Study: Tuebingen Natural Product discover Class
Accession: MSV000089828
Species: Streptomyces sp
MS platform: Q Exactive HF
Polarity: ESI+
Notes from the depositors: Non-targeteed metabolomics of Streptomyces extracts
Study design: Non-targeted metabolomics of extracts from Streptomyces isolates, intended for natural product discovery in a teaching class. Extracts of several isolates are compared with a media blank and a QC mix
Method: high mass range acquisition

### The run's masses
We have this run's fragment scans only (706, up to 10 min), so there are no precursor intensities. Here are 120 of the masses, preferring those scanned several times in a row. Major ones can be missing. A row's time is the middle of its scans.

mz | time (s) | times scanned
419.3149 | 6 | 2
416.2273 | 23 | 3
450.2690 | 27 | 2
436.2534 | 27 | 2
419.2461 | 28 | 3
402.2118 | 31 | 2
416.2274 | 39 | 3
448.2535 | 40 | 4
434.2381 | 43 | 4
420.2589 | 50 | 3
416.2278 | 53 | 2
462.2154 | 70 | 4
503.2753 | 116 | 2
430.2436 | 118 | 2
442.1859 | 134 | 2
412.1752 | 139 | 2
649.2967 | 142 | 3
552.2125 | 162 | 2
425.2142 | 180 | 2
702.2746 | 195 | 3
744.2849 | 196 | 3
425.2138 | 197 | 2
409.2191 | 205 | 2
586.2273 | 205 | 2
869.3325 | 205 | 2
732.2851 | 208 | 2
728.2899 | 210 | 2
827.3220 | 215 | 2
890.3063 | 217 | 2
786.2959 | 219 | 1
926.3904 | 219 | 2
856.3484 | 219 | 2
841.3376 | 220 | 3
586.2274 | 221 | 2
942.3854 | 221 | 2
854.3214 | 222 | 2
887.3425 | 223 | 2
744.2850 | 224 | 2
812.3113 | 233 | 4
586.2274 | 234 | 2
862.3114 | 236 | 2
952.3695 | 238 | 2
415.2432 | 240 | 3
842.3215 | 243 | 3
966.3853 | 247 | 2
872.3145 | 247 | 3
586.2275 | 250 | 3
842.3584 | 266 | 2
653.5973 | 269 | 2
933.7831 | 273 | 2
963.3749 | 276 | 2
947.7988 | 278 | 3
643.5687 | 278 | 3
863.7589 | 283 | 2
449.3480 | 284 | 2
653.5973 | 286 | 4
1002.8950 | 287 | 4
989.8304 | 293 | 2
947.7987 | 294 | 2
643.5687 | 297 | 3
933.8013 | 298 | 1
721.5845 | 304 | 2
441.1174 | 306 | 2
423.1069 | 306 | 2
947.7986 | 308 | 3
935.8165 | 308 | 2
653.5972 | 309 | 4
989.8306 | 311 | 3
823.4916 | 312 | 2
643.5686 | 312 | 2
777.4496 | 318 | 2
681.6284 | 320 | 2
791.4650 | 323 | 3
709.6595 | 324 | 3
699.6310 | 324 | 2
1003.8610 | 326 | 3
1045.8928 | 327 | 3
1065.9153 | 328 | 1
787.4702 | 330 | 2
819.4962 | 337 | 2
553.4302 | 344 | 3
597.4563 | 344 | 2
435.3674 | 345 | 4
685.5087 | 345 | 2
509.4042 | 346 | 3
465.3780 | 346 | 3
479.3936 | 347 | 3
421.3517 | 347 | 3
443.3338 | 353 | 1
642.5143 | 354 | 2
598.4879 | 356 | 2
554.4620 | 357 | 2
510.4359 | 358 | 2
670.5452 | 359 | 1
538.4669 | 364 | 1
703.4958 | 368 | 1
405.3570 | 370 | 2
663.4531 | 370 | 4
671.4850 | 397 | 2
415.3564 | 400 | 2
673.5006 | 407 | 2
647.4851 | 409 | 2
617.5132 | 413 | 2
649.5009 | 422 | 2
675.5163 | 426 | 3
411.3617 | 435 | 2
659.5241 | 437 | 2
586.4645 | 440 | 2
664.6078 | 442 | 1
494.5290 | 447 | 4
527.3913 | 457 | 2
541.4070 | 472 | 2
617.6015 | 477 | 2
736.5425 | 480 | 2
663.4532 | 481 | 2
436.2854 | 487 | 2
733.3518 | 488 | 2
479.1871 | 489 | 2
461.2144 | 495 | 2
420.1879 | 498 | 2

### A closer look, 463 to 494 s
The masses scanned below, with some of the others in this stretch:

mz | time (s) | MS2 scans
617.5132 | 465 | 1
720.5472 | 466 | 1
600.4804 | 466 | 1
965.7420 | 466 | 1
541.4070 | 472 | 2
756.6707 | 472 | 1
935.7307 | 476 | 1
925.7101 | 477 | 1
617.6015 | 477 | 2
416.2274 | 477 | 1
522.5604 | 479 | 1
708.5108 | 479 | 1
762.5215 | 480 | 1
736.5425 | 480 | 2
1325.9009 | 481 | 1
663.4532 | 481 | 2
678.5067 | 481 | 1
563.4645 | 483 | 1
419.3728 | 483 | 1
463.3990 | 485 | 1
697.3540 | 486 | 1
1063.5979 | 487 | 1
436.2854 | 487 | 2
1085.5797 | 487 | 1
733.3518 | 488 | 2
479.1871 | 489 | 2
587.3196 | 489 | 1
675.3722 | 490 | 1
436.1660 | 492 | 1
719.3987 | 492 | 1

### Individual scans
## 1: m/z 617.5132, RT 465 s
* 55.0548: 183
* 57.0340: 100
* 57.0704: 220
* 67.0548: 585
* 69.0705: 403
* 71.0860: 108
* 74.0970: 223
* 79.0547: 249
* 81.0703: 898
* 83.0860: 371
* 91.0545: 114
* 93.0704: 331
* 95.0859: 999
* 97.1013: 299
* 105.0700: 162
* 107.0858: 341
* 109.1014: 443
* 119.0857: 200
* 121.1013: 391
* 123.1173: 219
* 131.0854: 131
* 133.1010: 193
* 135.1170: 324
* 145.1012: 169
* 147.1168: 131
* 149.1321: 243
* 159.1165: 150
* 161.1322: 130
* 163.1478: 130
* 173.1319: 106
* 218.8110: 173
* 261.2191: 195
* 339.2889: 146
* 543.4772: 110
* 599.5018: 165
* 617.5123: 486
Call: Tentative composition C39H69O5+.
Fragment ions: m/z 617.5123 precursor; m/z 543.4772 C36H63O3+; m/z 339.2889 C21H39O3+; m/z 173.1319 C13H17+; m/z 163.1478 C12H19+; m/z 161.1322 C12H17+; m/z 159.1165 C12H15+; m/z 149.1321 C11H17+; m/z 147.1168 C11H15+; m/z 145.1012 C11H13+; m/z 135.1170 C10H15+; m/z 133.1010 C10H13+; m/z 131.0854 C10H11+; m/z 123.1173 C9H15+; m/z 121.1013 C9H13+; m/z 119.0857 C9H11+; m/z 109.1014 C8H13+; m/z 107.0858 C8H11+; m/z 105.0700 C8H9+; m/z 97.1013 C7H13+; m/z 95.0859 C7H11+; m/z 93.0704 C7H9+; m/z 91.0545 C7H7+; m/z 83.0860 C6H11+; m/z 81.0703 C6H9+; m/z 79.0547 C6H7+; m/z 71.0860 C5H11+; m/z 69.0705 C5H9+; m/z 67.0548 C5H7+; m/z 57.0704 C4H9+; m/z 57.0340 C3H5O+; m/z 55.0548 C4H7+

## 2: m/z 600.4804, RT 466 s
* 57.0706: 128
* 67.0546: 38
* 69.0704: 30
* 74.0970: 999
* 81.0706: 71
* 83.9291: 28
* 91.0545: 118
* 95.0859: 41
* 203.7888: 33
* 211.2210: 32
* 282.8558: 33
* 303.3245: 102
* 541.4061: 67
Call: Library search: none. Tentative formulas, best first: C38H66NO2S+ 0.53. If right, neutral C38H65NO2S, [M+H]+. If C38H66NO2S+: assigned ions: 95.0859 C7H11+, 91.0545 C7H7+, 81.0706 C6H9+, 74.0970 C4H12N+, 57.0706 C4H9+.

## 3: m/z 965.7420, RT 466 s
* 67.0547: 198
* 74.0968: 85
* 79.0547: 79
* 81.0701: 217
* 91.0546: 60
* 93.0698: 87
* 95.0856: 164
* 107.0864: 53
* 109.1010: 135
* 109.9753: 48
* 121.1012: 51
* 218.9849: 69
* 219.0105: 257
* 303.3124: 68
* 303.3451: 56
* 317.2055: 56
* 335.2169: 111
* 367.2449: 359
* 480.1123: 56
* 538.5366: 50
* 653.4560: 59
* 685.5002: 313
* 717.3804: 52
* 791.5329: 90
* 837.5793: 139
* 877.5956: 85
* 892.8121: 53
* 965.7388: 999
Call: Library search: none. No confident formula. Low-mass fragments fit 121.1012 C9H13+, 109.1010 C8H13+, 95.0856 C7H11+, 93.0698 C7H9+, 91.0546 C7H7+, 81.0701 C6H9+, 79.0547 C6H7+, 74.0968 C4H12N+, 67.0547 C5H7+. Possible markers: 91.0546 (benzyl or tropylium).

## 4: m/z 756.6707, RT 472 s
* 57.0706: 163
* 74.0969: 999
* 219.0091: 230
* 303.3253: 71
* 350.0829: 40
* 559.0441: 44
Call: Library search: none. Tentative formulas, best first: C45H90NO7+ 0.47. Low-mass fragments fit 74.0969 C4H12N+.

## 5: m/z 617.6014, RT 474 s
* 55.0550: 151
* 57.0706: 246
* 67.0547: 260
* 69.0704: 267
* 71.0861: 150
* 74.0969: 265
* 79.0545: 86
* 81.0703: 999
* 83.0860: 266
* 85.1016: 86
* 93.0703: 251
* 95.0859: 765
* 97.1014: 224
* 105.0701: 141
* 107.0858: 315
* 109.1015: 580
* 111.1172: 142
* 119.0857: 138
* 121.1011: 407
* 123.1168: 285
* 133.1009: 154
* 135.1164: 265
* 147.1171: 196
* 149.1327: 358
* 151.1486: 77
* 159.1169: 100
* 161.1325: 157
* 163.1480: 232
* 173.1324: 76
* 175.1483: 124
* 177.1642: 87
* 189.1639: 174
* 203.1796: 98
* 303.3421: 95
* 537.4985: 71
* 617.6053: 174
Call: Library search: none. No confident formula. Low-mass fragments fit 173.1324 C13H17+, 163.1480 C12H19+, 161.1325 C12H17+, 159.1169 C12H15+, 151.1486 C11H19+, 149.1327 C11H17+, 147.1171 C11H15+, 123.1168 C9H15+, 121.1011 C9H13+, 119.0857 C9H11+, 111.1172 C8H15+, 109.1015 C8H13+, 107.0858 C8H11+, 105.0701 C8H9+, 97.1014 C7H13+, 95.0859 C7H11+, 93.0703 C7H9+, 85.1016 C6H13+, 83.0860 C6H11+, 81.0703 C6H9+, 79.0545 C6H7+, 74.0969 C4H12N+, 71.0861 C5H11+, 69.0704 C5H9+, 67.0547 C5H7+.

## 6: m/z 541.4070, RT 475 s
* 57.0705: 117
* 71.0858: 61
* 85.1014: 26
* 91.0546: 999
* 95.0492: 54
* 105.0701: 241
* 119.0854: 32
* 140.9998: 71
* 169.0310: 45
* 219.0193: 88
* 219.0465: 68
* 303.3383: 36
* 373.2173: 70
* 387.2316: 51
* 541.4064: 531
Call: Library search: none. No confident formula. Low-mass fragments fit 105.0701 C8H9+, 95.0492 C6H7O+, 91.0546 C7H7+, 71.0858 C5H11+. Possible markers: 91.0546 (benzyl or tropylium).

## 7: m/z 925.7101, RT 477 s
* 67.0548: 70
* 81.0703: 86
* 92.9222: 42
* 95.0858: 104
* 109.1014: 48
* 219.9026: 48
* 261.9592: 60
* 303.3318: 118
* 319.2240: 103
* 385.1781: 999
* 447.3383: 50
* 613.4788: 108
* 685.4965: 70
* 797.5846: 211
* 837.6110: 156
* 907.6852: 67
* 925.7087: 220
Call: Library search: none. No confident formula. Low-mass fragments fit 95.0858 C7H11+, 81.0703 C6H9+, 67.0548 C5H7+.

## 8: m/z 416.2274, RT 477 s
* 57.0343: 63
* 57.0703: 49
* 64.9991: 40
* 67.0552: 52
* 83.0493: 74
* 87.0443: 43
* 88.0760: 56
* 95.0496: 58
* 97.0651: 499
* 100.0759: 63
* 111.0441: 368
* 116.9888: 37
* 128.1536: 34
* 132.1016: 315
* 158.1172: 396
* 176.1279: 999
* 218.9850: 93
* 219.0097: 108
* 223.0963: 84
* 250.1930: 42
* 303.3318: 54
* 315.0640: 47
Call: Tentative composition C20H34NO8+.
Fragment ions: m/z 223.0963 C12H15O4+; m/z 176.1279 C8H18NO3+; m/z 158.1172 C8H16NO2+; m/z 132.1016 C6H14NO2+; m/z 111.0441 C6H7O2+; m/z 100.0759 C5H10NO+; m/z 97.0651 C6H9O+; m/z 95.0496 C6H7O+; m/z 88.0760 C4H10NO+; m/z 87.0443 C4H7O2+; m/z 83.0493 C5H7O+; m/z 67.0552 C5H7+; m/z 57.0703 C4H9+; m/z 57.0343 C3H5O+

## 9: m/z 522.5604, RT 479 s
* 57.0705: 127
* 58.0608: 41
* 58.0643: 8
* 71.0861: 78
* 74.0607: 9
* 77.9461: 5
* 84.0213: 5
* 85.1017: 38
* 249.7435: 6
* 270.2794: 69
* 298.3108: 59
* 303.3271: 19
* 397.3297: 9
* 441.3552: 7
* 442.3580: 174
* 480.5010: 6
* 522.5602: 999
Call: C35H72NO+; most likely C35H71NO as [M+H]+. No structure assigned. A better scan would help confirm this.
Fragment ions: m/z 522.5602 precursor; m/z 298.3108 C19H40NO+; m/z 270.2794 C17H36NO+; m/z 85.1017 C6H13+; m/z 74.0607 C3H8NO+; m/z 71.0861 C5H11+; m/z 58.0643 C3H8N+; m/z 57.0705 C4H9+

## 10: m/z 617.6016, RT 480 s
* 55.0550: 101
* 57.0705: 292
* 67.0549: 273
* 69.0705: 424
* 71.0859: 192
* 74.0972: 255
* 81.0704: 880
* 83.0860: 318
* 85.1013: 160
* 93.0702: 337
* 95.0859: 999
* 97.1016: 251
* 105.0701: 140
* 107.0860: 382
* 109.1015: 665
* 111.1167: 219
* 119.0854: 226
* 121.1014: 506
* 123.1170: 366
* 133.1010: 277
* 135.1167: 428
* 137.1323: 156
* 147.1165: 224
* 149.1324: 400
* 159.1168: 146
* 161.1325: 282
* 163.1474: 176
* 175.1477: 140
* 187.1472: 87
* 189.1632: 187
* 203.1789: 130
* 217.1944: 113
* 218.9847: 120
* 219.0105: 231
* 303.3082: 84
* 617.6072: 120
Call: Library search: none. No confident formula. Low-mass fragments fit 161.1325 C12H17+, 159.1168 C12H15+, 149.1324 C11H17+, 137.1323 C10H17+, 135.1167 C10H15+, 133.1010 C10H13+, 123.1170 C9H15+, 121.1014 C9H13+, 119.0854 C9H11+, 111.1167 C8H15+, 109.1015 C8H13+, 107.0860 C8H11+, 105.0701 C8H9+, 97.1016 C7H13+, 95.0859 C7H11+, 93.0702 C7H9+, 85.1013 C6H13+, 83.0860 C6H11+, 81.0704 C6H9+, 71.0859 C5H11+.

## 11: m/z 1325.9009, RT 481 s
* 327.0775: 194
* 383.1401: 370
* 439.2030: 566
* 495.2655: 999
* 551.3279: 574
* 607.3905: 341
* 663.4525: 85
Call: Tentatively Tris(2,4-di-tert-butylphenyl)phosphate, CC(C)(C)c1ccc(OP(=O)(Oc2ccc(C(C)(C)C)cc2C(C)(C)C)Oc2ccc(C(C)(C)C)cc2C(C)(C)C)c(C(C)(C)C)c1 or a related isomer (C42H63O4P, [2M+H]+). This ion alone may not settle the call.
Fragment ions: m/z 439.2030 C26H32O4P+; m/z 383.1401 C22H24O4P+; m/z 327.0775 C18H16O4P+

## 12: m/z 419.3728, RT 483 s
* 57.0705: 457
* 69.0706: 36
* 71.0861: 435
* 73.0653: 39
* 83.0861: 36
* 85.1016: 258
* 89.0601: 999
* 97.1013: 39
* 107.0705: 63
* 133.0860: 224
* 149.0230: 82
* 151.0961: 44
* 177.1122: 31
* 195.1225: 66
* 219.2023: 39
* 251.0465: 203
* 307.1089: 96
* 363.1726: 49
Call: C24H51O5+; most likely C24H50O5 as [M+H]+. No structure assigned. Likely class: Organooxygen compounds.
Fragment ions: m/z 195.1225 C8H19O5+; m/z 151.0961 C6H15O4+; m/z 107.0705 C4H11O3+; m/z 85.1016 C6H13+; m/z 71.0861 C5H11+; m/z 57.0705 C4H9+

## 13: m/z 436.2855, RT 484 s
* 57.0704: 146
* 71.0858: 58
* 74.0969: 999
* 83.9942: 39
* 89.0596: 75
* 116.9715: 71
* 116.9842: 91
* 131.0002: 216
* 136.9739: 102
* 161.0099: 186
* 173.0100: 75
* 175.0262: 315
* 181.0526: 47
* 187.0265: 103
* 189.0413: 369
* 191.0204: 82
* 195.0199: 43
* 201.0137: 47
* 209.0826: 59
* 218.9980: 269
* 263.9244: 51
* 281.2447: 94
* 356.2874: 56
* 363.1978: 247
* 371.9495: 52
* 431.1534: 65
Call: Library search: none. No confident formula. Low-mass fragments fit 89.0596 C4H9O2+, 74.0969 C4H12N+, 71.0858 C5H11+, 57.0704 C4H9+.

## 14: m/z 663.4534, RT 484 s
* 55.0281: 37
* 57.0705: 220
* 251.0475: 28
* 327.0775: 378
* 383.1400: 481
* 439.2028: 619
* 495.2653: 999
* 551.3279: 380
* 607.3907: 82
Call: Elutes with scan 11, and the two masses fit one molecule, C42H63O4P, as [2M+H]+ there and [M+H]+ here. [M+H]+ of C42H63O4P; probably Tris(2,4-di-tert-butylphenyl)phosphate, CC(C)(C)c1ccc(OP(=O)(Oc2ccc(C(C)(C)C)cc2C(C)(C)C)Oc2ccc(C(C)(C)C)cc2C(C)(C)C)c(C(C)(C)C)c1 or a near isomer.
Chance of each structure for C42H63O4P [M+H]+: Tris(2,4-di-tert-butylphenyl)phosphate, CC(C)(C)c1ccc(OP(=O)(Oc2ccc(C(C)(C)C)cc2C(C)(C)C)Oc2ccc(C(C)(C)C)cc2C(C)(C)C)c(C(C)(C)C)c1 31%; tris(3,5-ditert-butylphenyl) phosphate, CC(C)(C)c1cc(OP(=O)(Oc2cc(C(C)(C)C)cc(C(C)(C)C)c2)Oc2cc(C(C)(C)C)cc(C(C)(C)C)c2)cc(C(C)(C)C)c1 5%; tris[2-(2,4,4-trimethylpentan-2-yl)phenyl] phosphate, CC(C)(C)CC(C)(C)c1ccccc1OP(=O)(Oc1ccccc1C(C)(C)CC(C)(C)C)Oc1ccccc1C(C)(C)CC(C)(C)C 5%; other 59%
Fragment ions: m/z 607.3907 C38H56O4P+; m/z 551.3279 C34H48O4P+; m/z 495.2653 C30H40O4P+; m/z 439.2028 C26H32O4P+; m/z 327.0775 C18H16O4P+; m/z 57.0705 C4H9+

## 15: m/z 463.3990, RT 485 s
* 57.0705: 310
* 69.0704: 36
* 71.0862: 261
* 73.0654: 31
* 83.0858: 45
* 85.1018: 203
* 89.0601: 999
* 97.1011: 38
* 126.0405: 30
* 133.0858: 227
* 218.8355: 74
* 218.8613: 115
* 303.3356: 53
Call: Tentatively CCCCCCCCCCCCOCCOCCOCCOCCOCCOCCCC or a related isomer (C26H54O6, [M+H]+). Likely class: Organooxygen compounds.
Chance of each structure for C26H54O6 [M+H]+: CCCCCCCCCCCCOCCOCCOCCOCCOCCOCCCC 33%; 2-[2-[2-[2-(2-hexadecoxyethoxy)ethoxy]ethoxy]ethoxy]ethanol, CCCCCCCCCCCCCCCCOCCOCCOCCOCCOCCO 15%; CCCCCCCCCCOCCOCCOCCOCCOCCOCCCCCC 4%; other 48%
Fragment ions: m/z 85.1018 C6H13+; m/z 83.0858 C6H11+; m/z 71.0862 C5H11+; m/z 57.0705 C4H9+

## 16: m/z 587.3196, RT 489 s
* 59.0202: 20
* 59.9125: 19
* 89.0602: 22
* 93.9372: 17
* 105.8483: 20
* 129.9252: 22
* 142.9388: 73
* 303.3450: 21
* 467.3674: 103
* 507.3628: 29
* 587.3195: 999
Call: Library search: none. No confident formula. Neutral losses: SO3 to 507.3628. Low-mass fragments fit 89.0602 C4H9O2+. Possible markers: 89.0602 (polyethylene glycol unit).

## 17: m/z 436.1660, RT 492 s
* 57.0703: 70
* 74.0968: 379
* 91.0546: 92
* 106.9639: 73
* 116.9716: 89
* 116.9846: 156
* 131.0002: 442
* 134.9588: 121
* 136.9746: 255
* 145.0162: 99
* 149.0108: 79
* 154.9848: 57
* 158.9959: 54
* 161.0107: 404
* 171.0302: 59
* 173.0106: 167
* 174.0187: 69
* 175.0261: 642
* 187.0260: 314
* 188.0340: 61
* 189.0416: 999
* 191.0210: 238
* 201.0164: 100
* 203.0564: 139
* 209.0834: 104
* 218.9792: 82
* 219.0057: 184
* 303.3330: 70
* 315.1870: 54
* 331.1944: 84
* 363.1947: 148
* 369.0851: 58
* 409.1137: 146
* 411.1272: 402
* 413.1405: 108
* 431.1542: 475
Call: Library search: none. No confident formula. Low-mass fragments fit 91.0546 C7H7+, 74.0968 C4H12N+, 57.0703 C4H9+.

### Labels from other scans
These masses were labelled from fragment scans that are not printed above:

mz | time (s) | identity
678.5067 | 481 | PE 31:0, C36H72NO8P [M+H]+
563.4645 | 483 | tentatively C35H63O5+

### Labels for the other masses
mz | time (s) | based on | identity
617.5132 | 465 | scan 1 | tentatively C39H69O5+
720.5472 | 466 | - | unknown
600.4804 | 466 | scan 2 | unknown
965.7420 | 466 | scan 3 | unknown
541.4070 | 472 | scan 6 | unknown
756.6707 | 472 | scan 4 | unknown
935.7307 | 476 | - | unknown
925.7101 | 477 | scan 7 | unknown
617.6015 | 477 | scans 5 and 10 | unknown
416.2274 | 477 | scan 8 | tentatively C20H34NO8+
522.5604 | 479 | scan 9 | probably C35H71NO [M+H]+
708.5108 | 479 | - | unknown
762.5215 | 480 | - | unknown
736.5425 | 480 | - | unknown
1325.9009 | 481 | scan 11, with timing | probably [2M+H]+ of the molecule that gives 663.4532 (likely Tris(2,4-di-tert-butylphenyl)phosphate or an isomer), usually a lab contaminant
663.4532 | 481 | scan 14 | likely Tris(2,4-di-tert-butylphenyl)phosphate or an isomer, C42H63O4P [M+H]+, usually a lab contaminant
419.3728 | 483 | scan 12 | probably C24H50O5 [M+H]+
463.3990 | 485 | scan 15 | tentatively CCCCCCCCCCCCOCCOCCOCCOCCOCCOCCCC or an isomer, C26H54O6 [M+H]+, usually a lab contaminant
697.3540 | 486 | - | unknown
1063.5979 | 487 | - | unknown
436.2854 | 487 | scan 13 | unknown
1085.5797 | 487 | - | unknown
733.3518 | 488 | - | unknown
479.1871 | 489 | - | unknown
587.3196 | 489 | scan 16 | unknown
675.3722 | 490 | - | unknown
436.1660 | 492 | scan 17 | unknown
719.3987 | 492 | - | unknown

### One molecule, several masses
- At 481 s, 2 masses probably come from one molecule, likely Tris(2,4-di-tert-butylphenyl)phosphate or an isomer (C42H63O4P), usually a lab contaminant: 663.4532 [M+H]+ and 1325.9009 [2M+H]+.